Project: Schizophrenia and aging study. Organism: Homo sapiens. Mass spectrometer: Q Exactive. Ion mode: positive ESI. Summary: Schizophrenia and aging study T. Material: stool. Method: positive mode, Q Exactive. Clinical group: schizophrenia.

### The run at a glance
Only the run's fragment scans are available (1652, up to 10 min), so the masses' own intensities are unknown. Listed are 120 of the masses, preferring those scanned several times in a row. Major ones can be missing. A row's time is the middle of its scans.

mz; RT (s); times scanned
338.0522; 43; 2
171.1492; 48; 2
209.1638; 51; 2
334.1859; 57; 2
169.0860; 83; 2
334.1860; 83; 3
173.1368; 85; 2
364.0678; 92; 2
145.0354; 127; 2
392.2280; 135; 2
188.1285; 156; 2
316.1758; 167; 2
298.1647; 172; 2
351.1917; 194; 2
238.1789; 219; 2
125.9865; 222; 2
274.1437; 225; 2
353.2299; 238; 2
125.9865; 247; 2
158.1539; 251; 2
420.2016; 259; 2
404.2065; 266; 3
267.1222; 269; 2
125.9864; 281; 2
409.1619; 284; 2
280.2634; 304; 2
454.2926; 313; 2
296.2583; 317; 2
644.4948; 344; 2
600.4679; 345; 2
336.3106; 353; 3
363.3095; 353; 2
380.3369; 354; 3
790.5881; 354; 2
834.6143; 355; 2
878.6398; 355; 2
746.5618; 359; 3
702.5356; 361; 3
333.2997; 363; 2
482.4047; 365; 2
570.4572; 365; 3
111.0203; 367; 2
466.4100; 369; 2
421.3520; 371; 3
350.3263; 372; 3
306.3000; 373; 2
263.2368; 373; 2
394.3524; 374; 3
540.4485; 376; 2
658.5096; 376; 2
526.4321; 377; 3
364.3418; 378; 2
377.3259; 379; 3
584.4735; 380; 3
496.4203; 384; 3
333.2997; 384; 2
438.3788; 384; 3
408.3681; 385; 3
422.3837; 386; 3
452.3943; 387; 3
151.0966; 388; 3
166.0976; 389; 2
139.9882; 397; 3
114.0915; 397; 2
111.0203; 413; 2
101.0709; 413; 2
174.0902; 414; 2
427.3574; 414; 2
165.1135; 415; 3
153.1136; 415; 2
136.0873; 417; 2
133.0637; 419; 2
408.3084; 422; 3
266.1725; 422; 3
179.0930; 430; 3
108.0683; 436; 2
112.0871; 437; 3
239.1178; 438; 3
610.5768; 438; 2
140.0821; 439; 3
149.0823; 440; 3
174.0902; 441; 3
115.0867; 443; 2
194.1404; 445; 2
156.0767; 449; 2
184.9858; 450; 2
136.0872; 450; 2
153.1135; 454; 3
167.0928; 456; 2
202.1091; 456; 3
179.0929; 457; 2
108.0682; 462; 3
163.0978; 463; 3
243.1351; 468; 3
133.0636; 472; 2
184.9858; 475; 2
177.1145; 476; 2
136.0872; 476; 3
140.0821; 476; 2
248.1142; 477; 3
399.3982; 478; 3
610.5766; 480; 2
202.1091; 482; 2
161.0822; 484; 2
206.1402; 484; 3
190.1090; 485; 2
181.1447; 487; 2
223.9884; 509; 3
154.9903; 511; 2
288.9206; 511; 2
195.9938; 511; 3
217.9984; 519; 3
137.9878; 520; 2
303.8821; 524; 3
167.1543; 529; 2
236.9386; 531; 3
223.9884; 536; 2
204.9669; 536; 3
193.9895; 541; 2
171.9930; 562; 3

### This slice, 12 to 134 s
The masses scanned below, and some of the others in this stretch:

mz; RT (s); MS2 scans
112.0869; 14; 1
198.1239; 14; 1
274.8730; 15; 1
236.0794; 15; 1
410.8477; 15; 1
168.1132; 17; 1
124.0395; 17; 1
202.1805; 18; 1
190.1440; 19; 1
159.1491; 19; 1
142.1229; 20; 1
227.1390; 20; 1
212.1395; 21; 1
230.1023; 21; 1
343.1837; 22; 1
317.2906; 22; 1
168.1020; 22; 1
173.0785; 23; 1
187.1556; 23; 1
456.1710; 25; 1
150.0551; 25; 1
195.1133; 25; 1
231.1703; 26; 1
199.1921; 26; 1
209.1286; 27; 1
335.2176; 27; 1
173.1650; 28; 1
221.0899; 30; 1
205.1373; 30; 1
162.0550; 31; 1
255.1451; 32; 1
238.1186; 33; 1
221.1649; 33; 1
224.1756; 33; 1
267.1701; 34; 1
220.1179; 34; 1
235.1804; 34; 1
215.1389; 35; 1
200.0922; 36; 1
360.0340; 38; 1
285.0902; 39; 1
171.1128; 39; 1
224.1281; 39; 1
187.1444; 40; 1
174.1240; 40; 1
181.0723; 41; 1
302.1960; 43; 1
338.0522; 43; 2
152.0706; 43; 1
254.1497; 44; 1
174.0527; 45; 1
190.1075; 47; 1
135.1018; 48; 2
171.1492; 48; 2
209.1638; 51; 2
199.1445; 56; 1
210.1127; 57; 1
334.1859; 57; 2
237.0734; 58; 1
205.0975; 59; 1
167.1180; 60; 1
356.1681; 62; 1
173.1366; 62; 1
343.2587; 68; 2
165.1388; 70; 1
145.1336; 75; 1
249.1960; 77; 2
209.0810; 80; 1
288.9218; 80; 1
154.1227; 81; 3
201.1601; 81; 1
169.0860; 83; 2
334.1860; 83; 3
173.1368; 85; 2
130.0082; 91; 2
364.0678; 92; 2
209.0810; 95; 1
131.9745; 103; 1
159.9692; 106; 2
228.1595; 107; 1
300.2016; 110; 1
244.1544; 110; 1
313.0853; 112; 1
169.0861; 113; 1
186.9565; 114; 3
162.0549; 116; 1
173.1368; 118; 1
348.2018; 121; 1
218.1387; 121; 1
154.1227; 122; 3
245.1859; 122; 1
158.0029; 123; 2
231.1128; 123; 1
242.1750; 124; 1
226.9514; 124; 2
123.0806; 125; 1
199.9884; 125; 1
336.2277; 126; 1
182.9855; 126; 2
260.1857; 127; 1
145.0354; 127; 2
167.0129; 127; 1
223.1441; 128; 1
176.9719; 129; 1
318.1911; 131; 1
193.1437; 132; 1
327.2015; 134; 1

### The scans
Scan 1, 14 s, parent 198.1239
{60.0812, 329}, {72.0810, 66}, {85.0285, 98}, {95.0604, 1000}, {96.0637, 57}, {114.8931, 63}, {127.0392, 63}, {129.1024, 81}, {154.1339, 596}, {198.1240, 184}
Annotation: Tentatively Hercynine, C[N+](C)(C)C(Cc1cnc[nH]1)C(=O)[O-] (C9H15N3O2, [M+H]+). (p = 0.67). Class: Carboxylic acids and derivatives.
Peak formulas, by exact mass: m/z 60.0812 C3H10N+ (loss of C6H6N2O2); m/z 72.0810 C4H10N+ (loss of C5H6N2O2); m/z 85.0285 C4H5O2+ (loss of C5H11N3); m/z 95.0604 C5H7N2+ (loss of C4H9NO2); m/z 129.1024 C6H13N2O+ (loss of C3H3NO); m/z 154.1339 C8H16N3+ (loss of CO2); m/z 198.1240 C9H16N3O2+ precursor
Candidates for C9H15N3O2 [M+H]+, with the chance of each: Hercynine, C[N+](C)(C)C(Cc1cnc[nH]1)C(=O)[O-]: 0.67; something else: 0.33

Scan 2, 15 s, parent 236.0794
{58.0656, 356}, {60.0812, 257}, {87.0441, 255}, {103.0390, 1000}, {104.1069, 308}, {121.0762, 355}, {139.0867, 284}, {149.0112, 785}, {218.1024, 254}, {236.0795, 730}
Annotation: Comes out with scan 1, and together they fit one molecule, C9H15N3O2, as [M+H]+ there and [M+K]+ here. So this ion is probably C9H15KN3O2+.
Peak formulas, by exact mass: m/z 58.0656 C3H8N+ (loss of C6H7KN2O2); m/z 60.0812 C3H10N+ (loss of C6H5KN2O2); m/z 87.0441 C4H7O2+ (loss of C5H8KN3); m/z 104.1069 C5H14NO+ (loss of C4HKN2O); m/z 121.0762 C7H9N2+ (loss of C2H6KNO2); m/z 139.0867 C7H11N2O+ (loss of C2H4KNO); m/z 149.0112 C5H6KN2O+ (loss of C4H9NO); m/z 236.0795 C9H15KN3O2+ precursor

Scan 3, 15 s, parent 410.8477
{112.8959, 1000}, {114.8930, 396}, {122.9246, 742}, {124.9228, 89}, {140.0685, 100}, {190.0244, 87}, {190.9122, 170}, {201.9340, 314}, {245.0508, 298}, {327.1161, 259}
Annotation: Formula: undetermined. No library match.

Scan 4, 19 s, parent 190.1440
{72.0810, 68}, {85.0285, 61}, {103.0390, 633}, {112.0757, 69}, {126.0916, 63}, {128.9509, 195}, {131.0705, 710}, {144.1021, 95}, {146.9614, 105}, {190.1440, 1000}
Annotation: The ion is C9H20NO3+. (p = 0.97).
Peak formulas, by exact mass: m/z 72.0810 C4H10N+ (loss of C5H10O3); m/z 85.0285 C4H5O2+; m/z 103.0390 C4H7O3+ (loss of C5H13N); m/z 112.0757 C6H10NO+; m/z 126.0916 C7H12NO+; m/z 131.0705 C6H11O3+ (loss of C3H9N); m/z 144.1021 C7H14NO2+ (loss of C2H6O); m/z 190.1440 C9H20NO3+ precursor
Candidates for C9H20NO3 [M]+, with the chance of each: [(2R)-4-ethoxy-2-hydroxy-4-oxobutyl]-trimethylazanium, CCOC(=O)CC(O)C[N+](C)(C)C: 0.39; something else: 0.61

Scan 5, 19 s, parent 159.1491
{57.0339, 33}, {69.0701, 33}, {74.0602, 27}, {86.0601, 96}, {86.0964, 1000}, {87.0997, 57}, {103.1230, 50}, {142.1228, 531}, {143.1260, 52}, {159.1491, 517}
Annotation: Neutral formula C8H18N2O ([M+H]+); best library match C3:0 Cadaverine, SMILES CCC(=O)NCCCCCN. No standard was run, so an isomer is possible.
Peak formulas, by exact mass: m/z 57.0339 C3H5O+ (loss of C5H14N2); m/z 69.0701 C5H9+ (loss of C3H10N2O); m/z 74.0602 C3H8NO+ (loss of C5H11N); m/z 86.0601 C4H8NO+ (*CNC(=O)CC); m/z 86.0964 C5H12N+ (*CCCCCN); m/z 103.1230 C5H15N2+ (*NCCCCCN); m/z 142.1228 C8H16NO+ (loss of NH3); m/z 159.1491 C8H19N2O+ precursor

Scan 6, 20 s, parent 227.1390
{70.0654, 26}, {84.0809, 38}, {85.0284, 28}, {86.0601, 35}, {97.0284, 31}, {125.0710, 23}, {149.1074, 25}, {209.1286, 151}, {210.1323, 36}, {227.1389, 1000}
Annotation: Likely formula C11H18N2O3 ([M+H]+, ion C11H19N2O3+). (p = 0.86).
Peak formulas, by exact mass: m/z 70.0654 C4H8N+ (loss of C7H11NO3); m/z 84.0809 C5H10N+ (loss of C6H9NO3); m/z 85.0284 C4H5O2+ (loss of C7H14N2O); m/z 86.0601 C4H8NO+ (loss of C7H11NO2); m/z 97.0284 C5H5O2+ (loss of C6H14N2O); m/z 125.0710 C6H9N2O+ (loss of C5H10O2); m/z 149.1074 C9H13N2+ (loss of C2H6O3); m/z 209.1286 C11H17N2O2+ (loss of H2O); m/z 227.1389 C11H19N2O3+ precursor
Candidates for C11H18N2O3 [M+H]+, with the chance of each: cyclo(2-Hydroxy-Pro-Leu), CC(C)CC1NC(=O)C2(O)CCCN2C1=O: 0.08; O=C1C2CCCCC2N(O)C2C(O)CCN12: 0.03; CC(C)CC1NC(=O)C2C(O)CCN2C1=O: 0.03; CC(C)CC1N=C(O)C2CCC(O)N2C1=O: 0.03; something else: 0.83

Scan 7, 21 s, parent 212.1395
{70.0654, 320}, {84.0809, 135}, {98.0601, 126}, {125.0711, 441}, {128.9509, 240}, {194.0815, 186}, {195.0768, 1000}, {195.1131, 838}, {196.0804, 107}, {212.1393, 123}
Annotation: Best ion formula, uncertain: C10H18N3O2+. This ion alone may not settle the call. (p = 0.51).
Peak formulas, by exact mass: m/z 70.0654 C4H8N+ (loss of C6H10N2O2); m/z 84.0809 C5H10N+ (loss of C5H8N2O2); m/z 98.0601 C5H8NO+ (loss of C5H10N2O); m/z 125.0711 C6H9N2O+ (loss of C4H9NO); m/z 195.1131 C10H15N2O2+ (loss of NH3); m/z 212.1393 C10H18N3O2+ precursor

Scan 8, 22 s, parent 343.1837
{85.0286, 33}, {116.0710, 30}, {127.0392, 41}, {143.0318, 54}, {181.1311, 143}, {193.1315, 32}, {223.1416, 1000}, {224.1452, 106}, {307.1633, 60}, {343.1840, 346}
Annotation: Best ion formula, uncertain: C14H28N2NaO6+. (p = 0.54).
Peak formulas, by exact mass: m/z 127.0392 C6H7O3+; m/z 143.0318 C4H8NaO4+; m/z 181.1311 C8H18N2NaO+ (loss of C6H10O5); m/z 223.1416 C10H20N2NaO2+ (loss of C4H8O4); m/z 343.1840 C14H28N2NaO6+ precursor

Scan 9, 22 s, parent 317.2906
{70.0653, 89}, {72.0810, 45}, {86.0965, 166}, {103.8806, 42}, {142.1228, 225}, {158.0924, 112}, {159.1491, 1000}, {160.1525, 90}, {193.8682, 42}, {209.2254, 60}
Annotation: Appears at about the same time as scan 5, and the two masses fit one molecule, C8H18N2O, as [M+H]+ there and [2M+H]+ here. So this ion is probably C16H37N4O2+.
Peak formulas, by exact mass: m/z 70.0653 C4H8N+; m/z 72.0810 C4H10N+; m/z 86.0965 C5H12N+; m/z 142.1228 C8H16NO+ (loss of C8H21N3O); m/z 158.0924 C6H12N3O2+; m/z 159.1491 C8H19N2O+ (loss of C8H18N2O)

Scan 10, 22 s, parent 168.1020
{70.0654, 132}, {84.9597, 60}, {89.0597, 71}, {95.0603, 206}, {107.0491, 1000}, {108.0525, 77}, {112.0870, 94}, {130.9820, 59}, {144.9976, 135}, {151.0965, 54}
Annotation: The ion is C9H14NO2+. (p = 1.00).
Peak formulas, by exact mass: m/z 70.0654 C4H8N+ (loss of C5H6O2); m/z 107.0491 C7H7O+ (loss of C2H7NO)

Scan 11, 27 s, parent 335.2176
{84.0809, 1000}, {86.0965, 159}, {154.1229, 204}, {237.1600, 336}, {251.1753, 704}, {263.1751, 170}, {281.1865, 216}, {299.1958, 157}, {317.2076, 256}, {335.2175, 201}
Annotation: Likely formula C15H30N2O6 ([M+H]+, ion C15H31N2O6+). (p = 0.91).
Peak formulas, by exact mass: m/z 84.0809 C5H10N+; m/z 86.0965 C5H12N+; m/z 154.1229 C9H16NO+ (loss of C6H15NO5); m/z 237.1600 C13H21N2O2+; m/z 251.1753 C14H23N2O2+; m/z 263.1751 C15H23N2O2+; m/z 281.1865 C15H25N2O3+ (loss of 3 H2O); m/z 299.1958 C15H27N2O4+ (loss of 2 H2O); m/z 317.2076 C15H29N2O5+ (loss of H2O); m/z 335.2175 C15H31N2O6+ precursor
Candidates for C15H30N2O6 [M+H]+, with the chance of each: CCCC(=O)NCCCCCNCC(=O)C(O)C(O)C(O)CO (in silico): 0.11; something else: 0.89

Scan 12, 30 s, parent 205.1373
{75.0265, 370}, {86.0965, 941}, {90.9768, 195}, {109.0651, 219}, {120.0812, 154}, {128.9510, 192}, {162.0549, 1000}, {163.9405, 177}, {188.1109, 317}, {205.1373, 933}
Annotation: The ion is C9H21N2OS+. A better scan would help confirm this.

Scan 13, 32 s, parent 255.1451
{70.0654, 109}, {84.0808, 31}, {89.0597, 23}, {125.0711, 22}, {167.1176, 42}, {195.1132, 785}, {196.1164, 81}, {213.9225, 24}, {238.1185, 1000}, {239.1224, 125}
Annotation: Likely formula C11H18N4O3 ([M+H]+, ion C11H19N4O3+). (p = 0.77).
Peak formulas, by exact mass: m/z 70.0654 C4H8N+ (loss of C7H11N3O3); m/z 167.1176 C9H15N2O+ (loss of C2H4N2O2); m/z 195.1132 C10H15N2O2+ (loss of CH4N2O); m/z 238.1185 C11H16N3O3+ (loss of NH3)
Candidates for C11H18N4O3 [M+H]+, with the chance of each: NC(=O)NCCCC1NC(=O)C2CCCN2C1=O (in silico): 0.22; something else: 0.78

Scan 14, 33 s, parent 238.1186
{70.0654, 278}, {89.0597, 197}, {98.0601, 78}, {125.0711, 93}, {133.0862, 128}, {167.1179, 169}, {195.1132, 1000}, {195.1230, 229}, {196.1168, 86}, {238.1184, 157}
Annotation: Elutes with scan 13, and together they fit one molecule, C11H18N4O3, as [M+H]+ there and [M+H-NH3]+ here. The ion is then C11H16N3O3+.
Peak formulas, by exact mass: m/z 70.0654 C4H8N+ (loss of C7H8N2O3); m/z 98.0601 C5H8NO+ (loss of C6H8N2O2); m/z 125.0711 C6H9N2O+ (loss of C5H7NO2); m/z 167.1179 C9H15N2O+ (loss of C2HNO2); m/z 195.1132 C10H15N2O2+ (loss of HNCO); m/z 238.1184 C11H16N3O3+ precursor

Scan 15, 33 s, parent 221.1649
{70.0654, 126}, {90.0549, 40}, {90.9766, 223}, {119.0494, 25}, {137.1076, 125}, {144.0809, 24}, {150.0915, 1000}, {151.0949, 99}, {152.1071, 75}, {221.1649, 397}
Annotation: Likely formula C13H20N2O ([M+H]+, ion C13H21N2O+). (p = 0.74).
Peak formulas, by exact mass: m/z 70.0654 C4H8N+ (loss of C9H13NO); m/z 137.1076 C8H13N2+ (loss of C5H8O); m/z 150.0915 C9H12NO+ (loss of C4H9N); m/z 152.1071 C9H14NO+ (loss of C4H7N); m/z 221.1649 C13H21N2O+ precursor
Candidates for C13H20N2O [M+H]+, with the chance of each: 5-methyl-1-(4-pyrrolidin-1-ylbut-2-ynyl)pyrrolidin-2-one, CC1CCC(=O)N1CC#CCN1CCCC1: 0.29; 2-(4-methoxyphenyl)-2-pyrrolidin-1-ylethanamine, COc1ccc(C(CN)N2CCCC2)cc1: 0.04; CC(=O)N1CCCC1C#CCN1CCCC1: 0.03; something else: 0.64

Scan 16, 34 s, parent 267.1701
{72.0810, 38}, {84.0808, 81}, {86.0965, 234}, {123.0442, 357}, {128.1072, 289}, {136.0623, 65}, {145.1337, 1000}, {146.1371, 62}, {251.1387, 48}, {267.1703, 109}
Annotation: Likely formula C14H22N2O3 ([M+H]+, ion C14H23N2O3+). (p = 0.99). Class: Phenols.
Peak formulas, by exact mass: m/z 84.0808 C5H10N+ (loss of C9H13NO3); m/z 86.0965 C5H12N+ (loss of C9H11NO3); m/z 123.0442 C7H7O2+ (loss of C7H16N2O); m/z 128.1072 C7H14NO+ (loss of C7H9NO2); m/z 145.1337 C7H17N2O+ (loss of C7H6O2); m/z 251.1387 C13H19N2O3+ (loss of CH4); m/z 267.1703 C14H23N2O3+ precursor
Candidates for C14H22N2O3 [M+H]+, with the chance of each: CC(=O)NCCCCCNCc1ccc(O)c(O)c1 (in silico): 0.17; CC(=O)NCCCCCNCc1cccc(O)c1O (in silico): 0.06; something else: 0.77

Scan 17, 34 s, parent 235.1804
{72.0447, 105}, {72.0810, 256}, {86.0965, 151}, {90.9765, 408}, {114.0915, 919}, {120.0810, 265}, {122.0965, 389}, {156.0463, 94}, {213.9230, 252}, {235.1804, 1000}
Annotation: Likely formula C14H22N2O ([M+H]+, ion C14H23N2O+). (p = 0.71).
Peak formulas, by exact mass: m/z 72.0447 C3H6NO+ (loss of C11H17N); m/z 72.0810 C4H10N+ (loss of C10H13NO); m/z 86.0965 C5H12N+ (loss of C9H11NO); m/z 114.0915 C6H12NO+ (loss of C8H11N); m/z 120.0810 C8H10N+ (loss of C6H13NO); m/z 122.0965 C8H12N+ (loss of C6H11NO); m/z 235.1804 C14H23N2O+ precursor

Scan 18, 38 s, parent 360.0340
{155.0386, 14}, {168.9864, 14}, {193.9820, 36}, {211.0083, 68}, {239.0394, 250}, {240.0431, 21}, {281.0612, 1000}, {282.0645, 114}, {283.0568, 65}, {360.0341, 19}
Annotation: Neutral formula C8H15N7O2S3 ([M+Na]+); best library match famotidine, SMILES NC(N)=Nc1nc(CSCCC(N)=NS(N)(=O)=O)cs1.
Peak formulas, by exact mass: m/z 155.0386 C5H7N4S+ (*Cc1csc(N=C(N)N)n1); m/z 168.9864 C4H6N2NaS2+ (loss of C4H9N5O2S); m/z 193.9820 C5H5N3NaS2+ (loss of C3H10N4O2S); m/z 211.0083 C5H8N4NaS2+ (loss of C3H7N3O2S); m/z 239.0394 C7H12N4NaS2+ (loss of CH3N3O2S); m/z 281.0612 C8H14N6NaS2+ (loss of HNO2S); m/z 360.0341 C8H15N7NaO2S3+ precursor

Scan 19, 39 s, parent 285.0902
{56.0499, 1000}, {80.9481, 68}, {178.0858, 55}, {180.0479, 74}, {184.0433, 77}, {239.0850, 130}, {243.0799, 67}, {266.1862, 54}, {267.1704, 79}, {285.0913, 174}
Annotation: Likely formula C12H16N2O4S ([M+H]+, ion C12H17N2O4S+). (p = 0.94). Class: Carboxylic acids and derivatives.
Peak formulas, by exact mass: m/z 56.0499 C3H6N+; m/z 178.0858 C10H12NO2+ (loss of C2H5NO2S); m/z 180.0479 C9H10NOS+ (loss of C3H7NO3); m/z 184.0433 C8H10NO2S+ (loss of C4H7NO2); m/z 239.0850 C11H15N2O2S+ (loss of CH2O2); m/z 243.0799 C10H15N2O3S+ (loss of C2H2O); m/z 285.0913 C12H17N2O4S+ precursor
Candidates for C12H16N2O4S [M+H]+, with the chance of each: CC(=O)Nc1ccc(O)c(SCCC(N)C(=O)O)c1 (in silico): 0.22; something else: 0.78

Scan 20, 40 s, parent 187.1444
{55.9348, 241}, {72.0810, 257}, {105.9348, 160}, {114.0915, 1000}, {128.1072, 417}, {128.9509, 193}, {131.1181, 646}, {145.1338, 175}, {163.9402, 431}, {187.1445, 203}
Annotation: Likely formula C9H18N2O2 ([M+H]+, ion C9H19N2O2+). (p = 0.94). Class: Carboxylic acids and derivatives.
Peak formulas, by exact mass: m/z 72.0810 C4H10N+ (loss of C5H9NO2); m/z 114.0915 C6H12NO+ (loss of C3H7NO); m/z 128.1072 C7H14NO+ (loss of C2H5NO); m/z 131.1181 C6H15N2O+ (loss of C3H4O); m/z 145.1338 C7H17N2O+ (loss of C2H2O); m/z 187.1445 C9H19N2O2+ precursor
Candidates for C9H18N2O2 [M+H]+, with the chance of each: N-(4-acetamidobutyl)propanamide, CCC(=O)NCCCCNC(C)=O (in silico): 0.21; something else: 0.79

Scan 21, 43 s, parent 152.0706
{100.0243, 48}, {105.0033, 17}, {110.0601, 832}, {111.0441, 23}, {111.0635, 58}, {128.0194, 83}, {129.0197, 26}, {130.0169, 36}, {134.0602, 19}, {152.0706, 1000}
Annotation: Best structure, with high confidence: Acetaminophen, CC(=O)Nc1ccc(O)cc1 (C8H9NO2, [M+H]+). (p = 0.95). Class: Phenols.
Peak formulas, by exact mass: m/z 110.0601 C6H8NO+ (loss of C2H2O); m/z 152.0706 C8H10NO2+ precursor
Candidates for C8H9NO2 [M+H]+, with the chance of each: Acetaminophen, CC(=O)Nc1ccc(O)cc1: 0.95; something else: 0.05

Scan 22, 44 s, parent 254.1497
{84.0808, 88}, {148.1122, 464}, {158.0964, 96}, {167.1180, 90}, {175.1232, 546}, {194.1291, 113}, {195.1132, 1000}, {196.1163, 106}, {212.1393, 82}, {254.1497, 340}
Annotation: Best ion formula, uncertain: C12H20N3O3+. (p = 0.72).
Peak formulas, by exact mass: m/z 84.0808 C5H10N+ (loss of C7H10N2O3); m/z 148.1122 C10H14N+ (loss of C2H6N2O3); m/z 158.0964 C11H12N+; m/z 167.1180 C9H15N2O+ (loss of C3H5NO2); m/z 175.1232 C11H15N2+ (loss of CH5NO3); m/z 194.1291 C10H16N3O+ (loss of C2H4O2); m/z 195.1132 C10H15N2O2+ (loss of C2H5NO); m/z 212.1393 C10H18N3O2+ (loss of C2H2O); m/z 254.1497 C12H20N3O3+ precursor

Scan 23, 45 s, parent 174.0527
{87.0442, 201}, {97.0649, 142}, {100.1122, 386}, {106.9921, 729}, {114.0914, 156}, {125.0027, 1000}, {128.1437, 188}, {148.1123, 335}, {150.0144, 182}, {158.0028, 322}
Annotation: Elutes with scan 21, and the two masses fit one molecule, C8H9NO2, as [M+H]+ there and [M+Na]+ here. The ion is then C8H9NNaO2+.

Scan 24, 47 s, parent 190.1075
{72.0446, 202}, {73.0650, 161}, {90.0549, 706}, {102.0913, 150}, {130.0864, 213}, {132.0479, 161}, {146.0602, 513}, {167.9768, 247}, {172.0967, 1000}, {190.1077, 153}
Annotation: Best ion formula, uncertain: C8H16NO4+. (p = 0.80).
Peak formulas, by exact mass: m/z 72.0446 C3H6NO+ (loss of C5H10O3); m/z 73.0650 C4H9O+ (loss of C4H7NO3); m/z 90.0549 C3H8NO2+ (loss of C5H8O2); m/z 102.0913 C5H12NO+ (loss of C3H4O3); m/z 130.0864 C6H12NO2+ (loss of C2H4O2); m/z 172.0967 C8H14NO3+ (loss of H2O); m/z 190.1077 C8H16NO4+ precursor

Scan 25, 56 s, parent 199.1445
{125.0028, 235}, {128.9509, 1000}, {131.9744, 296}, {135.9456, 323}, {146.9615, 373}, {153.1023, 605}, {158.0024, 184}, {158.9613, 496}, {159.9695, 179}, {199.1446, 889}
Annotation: Best ion formula, uncertain: C10H19N2O2+. This ion alone may not settle the call. Some main peaks are unassigned, so the spectrum may be mixed.

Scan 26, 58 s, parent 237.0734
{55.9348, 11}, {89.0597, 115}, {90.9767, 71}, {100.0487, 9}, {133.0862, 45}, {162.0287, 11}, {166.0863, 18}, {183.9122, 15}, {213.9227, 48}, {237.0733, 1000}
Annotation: Best ion formula, uncertain: C10H14NaO5+. This ion alone may not settle the call. (p = 0.90).
Peak formulas, by exact mass: m/z 89.0597 C4H9O2+ (loss of C6H5NaO3); m/z 133.0862 C6H13O3+ (loss of C4HNaO2); m/z 237.0733 C10H14NaO5+ precursor

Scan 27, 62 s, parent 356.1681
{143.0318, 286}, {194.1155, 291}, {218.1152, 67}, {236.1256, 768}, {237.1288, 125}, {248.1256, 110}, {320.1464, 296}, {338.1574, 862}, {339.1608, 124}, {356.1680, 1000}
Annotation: Likely formula C15H27NO7 ([M+Na]+, ion C15H27NNaO7+). (p = 0.96).
Peak formulas, by exact mass: m/z 143.0318 C4H8NaO4+; m/z 194.1155 C9H17NNaO2+ (loss of C6H10O5); m/z 218.1152 C11H17NNaO2+ (loss of C4H10O5); m/z 236.1256 C11H19NNaO3+ (loss of C4H8O4); m/z 248.1256 C12H19NNaO3+ (loss of C3H8O4); m/z 338.1574 C15H25NNaO6+ (loss of H2O); m/z 356.1680 C15H27NNaO7+ precursor

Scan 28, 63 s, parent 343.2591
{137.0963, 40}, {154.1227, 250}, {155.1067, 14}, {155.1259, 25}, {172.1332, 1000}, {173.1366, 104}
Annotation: The ion is C18H35N2O4+. (p = 1.00). Class: Carboxylic acids and derivatives.
Peak formulas, by exact mass: m/z 154.1227 C9H16NO+ (loss of C9H19NO3); m/z 172.1332 C9H18NO2+ (loss of C9H17NO2)

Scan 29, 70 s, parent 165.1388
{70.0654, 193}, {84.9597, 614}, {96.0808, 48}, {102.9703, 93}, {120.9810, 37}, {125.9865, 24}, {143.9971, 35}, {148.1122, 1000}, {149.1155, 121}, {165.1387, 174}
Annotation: The ion is C10H17N2+. (p = 0.99).
Peak formulas, by exact mass: m/z 70.0654 C4H8N+ (loss of C6H9N); m/z 96.0808 C6H10N+ (loss of C4H7N); m/z 148.1122 C10H14N+ (loss of NH3); m/z 165.1387 C10H17N2+ precursor
Candidates for C10H16N2 [M+H]+, with the chance of each: 2-(1-methylpyrrol-2-yl)piperidine, Cn1cccc1C1CCCCN1: 0.14; something else: 0.86

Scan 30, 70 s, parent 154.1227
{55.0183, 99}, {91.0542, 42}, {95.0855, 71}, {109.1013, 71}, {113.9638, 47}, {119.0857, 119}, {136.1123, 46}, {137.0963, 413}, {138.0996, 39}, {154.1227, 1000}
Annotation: The ion is C9H16NO+. (p = 1.00).
Peak formulas, by exact mass: m/z 55.0183 C3H3O+ (loss of C6H13N); m/z 91.0542 C7H7+; m/z 95.0855 C7H11+ (loss of C2H5NO); m/z 109.1013 C8H13+ (loss of CH3NO); m/z 119.0857 C9H11+ (loss of H2O + NH3); m/z 136.1123 C9H14N+ (loss of H2O); m/z 137.0963 C9H13O+ (loss of NH3); m/z 154.1227 C9H16NO+ precursor

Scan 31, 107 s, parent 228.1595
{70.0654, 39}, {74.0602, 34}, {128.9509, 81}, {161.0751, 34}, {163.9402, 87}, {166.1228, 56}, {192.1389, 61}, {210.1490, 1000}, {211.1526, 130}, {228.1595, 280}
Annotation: Likely formula C12H21NO3 ([M+H]+, ion C12H22NO3+). (p = 0.84).
Peak formulas, by exact mass: m/z 166.1228 C10H16NO+ (loss of C2H6O2); m/z 192.1389 C12H18NO+ (loss of 2 H2O); m/z 210.1490 C12H20NO2+ (loss of H2O); m/z 228.1595 C12H22NO3+ precursor

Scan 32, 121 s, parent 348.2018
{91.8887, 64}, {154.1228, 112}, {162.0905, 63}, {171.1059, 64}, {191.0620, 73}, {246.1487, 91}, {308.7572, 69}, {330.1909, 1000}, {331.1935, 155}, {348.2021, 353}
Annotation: Neutral losses: H2O to 330.1909. Tentative formulas, best first: C16H30NO7+, score 0.94. If right, neutral C16H29NO7, [M+H]+. Under C16H30NO7+: peaks explained: 330.1909 C16H28NO6+, 246.1487 C15H20NO2+, 162.0905 C10H12NO+, 154.1228 C9H16NO+. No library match.

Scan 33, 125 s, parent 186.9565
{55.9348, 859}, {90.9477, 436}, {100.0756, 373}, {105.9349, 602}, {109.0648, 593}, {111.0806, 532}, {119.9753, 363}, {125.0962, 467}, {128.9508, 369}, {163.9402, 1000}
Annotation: Reads as inorganic or metal-containing ion. (p = 0.80)

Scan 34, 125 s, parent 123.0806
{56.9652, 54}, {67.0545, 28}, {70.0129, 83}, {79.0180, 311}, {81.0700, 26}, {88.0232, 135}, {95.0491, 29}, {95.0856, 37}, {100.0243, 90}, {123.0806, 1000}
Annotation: Likely formula C8H10O ([M+H]+, ion C8H11O+).

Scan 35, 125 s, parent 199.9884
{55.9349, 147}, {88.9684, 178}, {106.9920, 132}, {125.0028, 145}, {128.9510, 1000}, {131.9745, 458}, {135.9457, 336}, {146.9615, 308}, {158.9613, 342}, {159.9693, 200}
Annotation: Reads as inorganic or metal-containing ion. (p = 0.80)

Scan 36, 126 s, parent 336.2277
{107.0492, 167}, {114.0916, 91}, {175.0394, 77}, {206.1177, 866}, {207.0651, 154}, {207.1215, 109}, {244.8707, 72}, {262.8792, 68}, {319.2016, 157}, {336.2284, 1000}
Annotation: Likely formula C18H29N3O3 ([M+H]+, ion C18H30N3O3+). (p = 0.93). Class: Phenols.
Peak formulas, by exact mass: m/z 107.0492 C7H7O+; m/z 114.0916 C6H12NO+; m/z 175.0394 C10H7O3+; m/z 206.1177 C12H16NO2+ (loss of C6H14N2O); m/z 319.2016 C18H27N2O3+ (loss of NH3); m/z 336.2284 C18H30N3O3+ precursor
Candidates for C18H29N3O3 [M+H]+, with the chance of each: CC(=O)NCCCCNCCCNC(=O)CCc1ccc(O)cc1 (in silico): 0.22; something else: 0.78

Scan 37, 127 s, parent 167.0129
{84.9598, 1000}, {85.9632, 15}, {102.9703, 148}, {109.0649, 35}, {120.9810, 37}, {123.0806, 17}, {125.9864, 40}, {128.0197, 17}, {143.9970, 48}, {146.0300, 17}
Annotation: Reads as inorganic or metal-containing ion. (p = 0.80)

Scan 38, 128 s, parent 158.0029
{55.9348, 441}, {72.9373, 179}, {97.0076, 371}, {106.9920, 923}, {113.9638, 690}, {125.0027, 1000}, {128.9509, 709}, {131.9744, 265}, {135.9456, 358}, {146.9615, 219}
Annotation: Likely iron adduct ion: FeC5H10O2+. A better scan would help confirm this. (p = 0.95)

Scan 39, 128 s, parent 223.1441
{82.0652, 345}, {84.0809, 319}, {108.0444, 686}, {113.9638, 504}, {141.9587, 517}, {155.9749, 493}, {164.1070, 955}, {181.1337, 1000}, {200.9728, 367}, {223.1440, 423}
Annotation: The ion is C12H19N2O2+. (p = 0.98).
Peak formulas, by exact mass: m/z 82.0652 C5H8N+ (loss of C7H11NO2); m/z 84.0809 C5H10N+ (loss of C7H9NO2); m/z 108.0444 C6H6NO+ (loss of C6H13NO); m/z 164.1070 C10H14NO+ (loss of C2H5NO); m/z 181.1337 C10H17N2O+ (loss of C2H2O); m/z 223.1440 C12H19N2O2+ precursor

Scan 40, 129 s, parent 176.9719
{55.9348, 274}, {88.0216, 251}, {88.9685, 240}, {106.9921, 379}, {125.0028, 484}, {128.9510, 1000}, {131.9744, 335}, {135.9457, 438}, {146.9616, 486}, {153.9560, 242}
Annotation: Reads as inorganic or metal-containing ion. (p = 0.80)

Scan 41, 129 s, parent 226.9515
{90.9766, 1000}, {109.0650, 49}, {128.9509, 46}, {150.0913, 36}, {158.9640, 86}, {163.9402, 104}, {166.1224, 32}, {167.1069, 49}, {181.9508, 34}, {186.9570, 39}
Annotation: Reads as salt cluster ion. (p = 0.80)

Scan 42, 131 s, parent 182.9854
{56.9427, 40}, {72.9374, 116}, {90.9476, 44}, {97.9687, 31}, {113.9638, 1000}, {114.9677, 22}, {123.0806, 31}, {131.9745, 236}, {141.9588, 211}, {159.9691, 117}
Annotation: Reads as inorganic or metal-containing ion. (p = 0.80)

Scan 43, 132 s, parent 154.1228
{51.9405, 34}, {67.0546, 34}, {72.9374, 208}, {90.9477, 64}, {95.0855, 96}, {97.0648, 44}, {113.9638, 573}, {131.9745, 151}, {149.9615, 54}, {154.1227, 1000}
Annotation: Reads as inorganic or metal-containing ion. (p = 0.80)

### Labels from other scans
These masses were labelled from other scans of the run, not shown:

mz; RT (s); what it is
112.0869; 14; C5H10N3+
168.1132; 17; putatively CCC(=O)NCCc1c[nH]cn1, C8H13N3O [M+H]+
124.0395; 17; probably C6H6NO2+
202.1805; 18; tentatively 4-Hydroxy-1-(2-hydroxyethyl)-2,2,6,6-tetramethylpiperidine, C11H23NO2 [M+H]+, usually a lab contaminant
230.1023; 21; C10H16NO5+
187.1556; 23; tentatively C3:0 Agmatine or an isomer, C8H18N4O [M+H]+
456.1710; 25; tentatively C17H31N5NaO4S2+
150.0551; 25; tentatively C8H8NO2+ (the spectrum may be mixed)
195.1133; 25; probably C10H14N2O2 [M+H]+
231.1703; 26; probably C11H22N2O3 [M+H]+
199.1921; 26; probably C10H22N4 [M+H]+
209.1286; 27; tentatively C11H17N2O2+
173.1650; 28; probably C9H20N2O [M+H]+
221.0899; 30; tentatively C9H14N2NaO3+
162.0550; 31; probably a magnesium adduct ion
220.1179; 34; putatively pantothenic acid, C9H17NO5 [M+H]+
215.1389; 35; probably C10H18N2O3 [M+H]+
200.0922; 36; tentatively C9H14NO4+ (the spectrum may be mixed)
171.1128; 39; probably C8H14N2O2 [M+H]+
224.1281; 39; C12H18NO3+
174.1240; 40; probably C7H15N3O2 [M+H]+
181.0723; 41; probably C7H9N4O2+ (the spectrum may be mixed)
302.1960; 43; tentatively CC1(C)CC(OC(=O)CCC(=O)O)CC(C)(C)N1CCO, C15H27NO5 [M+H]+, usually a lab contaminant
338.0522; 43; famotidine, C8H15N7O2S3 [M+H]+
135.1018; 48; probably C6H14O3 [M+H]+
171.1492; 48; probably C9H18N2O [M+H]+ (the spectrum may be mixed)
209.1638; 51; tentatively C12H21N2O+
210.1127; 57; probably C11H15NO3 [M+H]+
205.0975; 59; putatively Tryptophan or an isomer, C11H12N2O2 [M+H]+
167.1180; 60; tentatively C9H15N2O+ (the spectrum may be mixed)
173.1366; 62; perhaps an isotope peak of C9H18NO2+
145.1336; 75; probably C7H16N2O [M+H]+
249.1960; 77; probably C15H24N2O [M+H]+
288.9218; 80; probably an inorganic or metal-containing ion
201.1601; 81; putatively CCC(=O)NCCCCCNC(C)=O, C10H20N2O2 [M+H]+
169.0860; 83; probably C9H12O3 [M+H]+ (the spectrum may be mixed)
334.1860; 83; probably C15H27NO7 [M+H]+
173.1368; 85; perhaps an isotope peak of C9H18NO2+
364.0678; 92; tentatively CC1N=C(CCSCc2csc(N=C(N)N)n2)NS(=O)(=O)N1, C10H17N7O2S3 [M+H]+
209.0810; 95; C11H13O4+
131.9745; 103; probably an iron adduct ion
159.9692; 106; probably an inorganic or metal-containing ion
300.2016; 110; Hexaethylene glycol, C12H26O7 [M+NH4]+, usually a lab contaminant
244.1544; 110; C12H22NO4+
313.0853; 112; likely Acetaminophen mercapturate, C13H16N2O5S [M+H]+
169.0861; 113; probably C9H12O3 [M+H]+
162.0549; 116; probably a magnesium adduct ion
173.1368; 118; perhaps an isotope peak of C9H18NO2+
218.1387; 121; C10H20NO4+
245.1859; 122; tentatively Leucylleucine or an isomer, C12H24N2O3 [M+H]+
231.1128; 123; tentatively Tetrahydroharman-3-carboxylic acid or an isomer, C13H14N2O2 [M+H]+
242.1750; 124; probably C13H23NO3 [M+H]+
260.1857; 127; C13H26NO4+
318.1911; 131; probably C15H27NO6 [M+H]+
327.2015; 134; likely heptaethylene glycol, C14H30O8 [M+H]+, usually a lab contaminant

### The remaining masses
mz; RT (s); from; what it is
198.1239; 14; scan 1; tentatively Hercynine, C9H15N3O2 [M+H]+
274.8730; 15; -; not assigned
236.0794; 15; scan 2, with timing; probably [M+K]+ of the molecule that gives 198.1239 (tentatively Hercynine)
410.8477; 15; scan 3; not assigned
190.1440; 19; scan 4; C9H20NO3+
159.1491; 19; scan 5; putatively C3:0 Cadaverine, C8H18N2O [M+H]+
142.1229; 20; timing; probably [M+H-NH3]+ of the molecule that gives 159.1491 (putatively C3:0 Cadaverine)
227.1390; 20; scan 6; probably C11H18N2O3 [M+H]+
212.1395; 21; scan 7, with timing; probably [M+NH4]+ of the molecule that gives 195.1133 (C10H14N2O2)
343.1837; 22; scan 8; tentatively C14H28N2NaO6+
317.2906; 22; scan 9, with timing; probably [2M+H]+ of the molecule that gives 159.1491 (putatively C3:0 Cadaverine)
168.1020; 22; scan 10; C9H14NO2+
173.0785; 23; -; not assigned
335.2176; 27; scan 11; probably C15H30N2O6 [M+H]+
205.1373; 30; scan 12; probably C9H21N2OS+
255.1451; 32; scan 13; probably C11H18N4O3 [M+H]+
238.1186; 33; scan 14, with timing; probably [M+H-NH3]+ of the molecule that gives 255.1451 (C11H18N4O3)
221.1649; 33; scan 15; probably C13H20N2O [M+H]+
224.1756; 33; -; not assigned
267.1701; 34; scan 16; probably C14H22N2O3 [M+H]+
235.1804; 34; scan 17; probably C14H22N2O [M+H]+
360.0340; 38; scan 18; putatively famotidine, C8H15N7O2S3 [M+Na]+
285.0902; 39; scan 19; probably C12H16N2O4S [M+H]+
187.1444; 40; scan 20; probably C9H18N2O2 [M+H]+
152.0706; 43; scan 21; Acetaminophen, C8H9NO2 [M+H]+
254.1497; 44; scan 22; tentatively C12H20N3O3+
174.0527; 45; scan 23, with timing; probably [M+Na]+ of the molecule that gives 152.0706 (Acetaminophen)
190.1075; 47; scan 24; tentatively C8H16NO4+
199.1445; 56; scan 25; tentatively C10H19N2O2+ (the spectrum may be mixed)
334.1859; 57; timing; probably [M+H]+ of the molecule that gives 356.1681 (C15H27NO7)
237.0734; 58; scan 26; tentatively C10H14NaO5+
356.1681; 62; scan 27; probably C15H27NO7 [M+Na]+
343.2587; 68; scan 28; C18H35N2O4+
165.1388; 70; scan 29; C10H17N2+
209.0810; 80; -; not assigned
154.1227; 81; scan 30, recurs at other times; C9H16NO+ (perhaps background, or a peak's tail)
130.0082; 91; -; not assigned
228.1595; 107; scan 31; probably C12H21NO3 [M+H]+
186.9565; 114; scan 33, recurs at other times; probably an inorganic or metal-containing ion (perhaps background, or a peak's tail)
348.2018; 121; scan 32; not assigned
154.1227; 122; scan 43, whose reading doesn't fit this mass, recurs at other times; not assigned (perhaps background, or a peak's tail)
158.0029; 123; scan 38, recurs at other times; probably an iron adduct ion (perhaps background, or a peak's tail)
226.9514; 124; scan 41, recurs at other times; probably a salt cluster ion (perhaps background, or a peak's tail)
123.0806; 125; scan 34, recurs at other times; probably C8H10O [M+H]+ (perhaps background, or a peak's tail)
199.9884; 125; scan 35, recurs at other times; probably an inorganic or metal-containing ion (perhaps background, or a peak's tail)
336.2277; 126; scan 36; probably C18H29N3O3 [M+H]+
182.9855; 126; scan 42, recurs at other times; probably an inorganic or metal-containing ion (perhaps background, or a peak's tail)
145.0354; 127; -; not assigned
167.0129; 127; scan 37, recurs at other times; probably an inorganic or metal-containing ion (perhaps background, or a peak's tail)
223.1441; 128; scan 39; C12H19N2O2+
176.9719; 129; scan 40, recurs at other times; probably an inorganic or metal-containing ion (perhaps background, or a peak's tail)
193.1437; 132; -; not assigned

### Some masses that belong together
- At 14 s, 2 masses probably come from one molecule, tentatively Hercynine (C9H15N3O2): 198.1239 [M+H]+ and 236.0794 [M+K]+.
- At 19 s, 3 masses probably come from one molecule, putatively C3:0 Cadaverine (C8H18N2O): 159.1491 [M+H]+, 317.2906 [2M+H]+ and 142.1229 [M+H-NH3]+.
- At 25 s, 2 masses probably come from one molecule, C10H14N2O2: 195.1133 [M+H]+ and 212.1395 [M+NH4]+.
- At 32 s, 2 masses probably come from one molecule, C11H18N4O3: 255.1451 [M+H]+ and 238.1186 [M+H-NH3]+.
- At 43 s, 2 masses probably come from one molecule, Acetaminophen (C8H9NO2): 152.0706 [M+H]+ and 174.0527 [M+Na]+.
- At 62 s, 2 masses probably come from one molecule, C15H27NO7: 356.1681 [M+Na]+ and 334.1859 [M+H]+.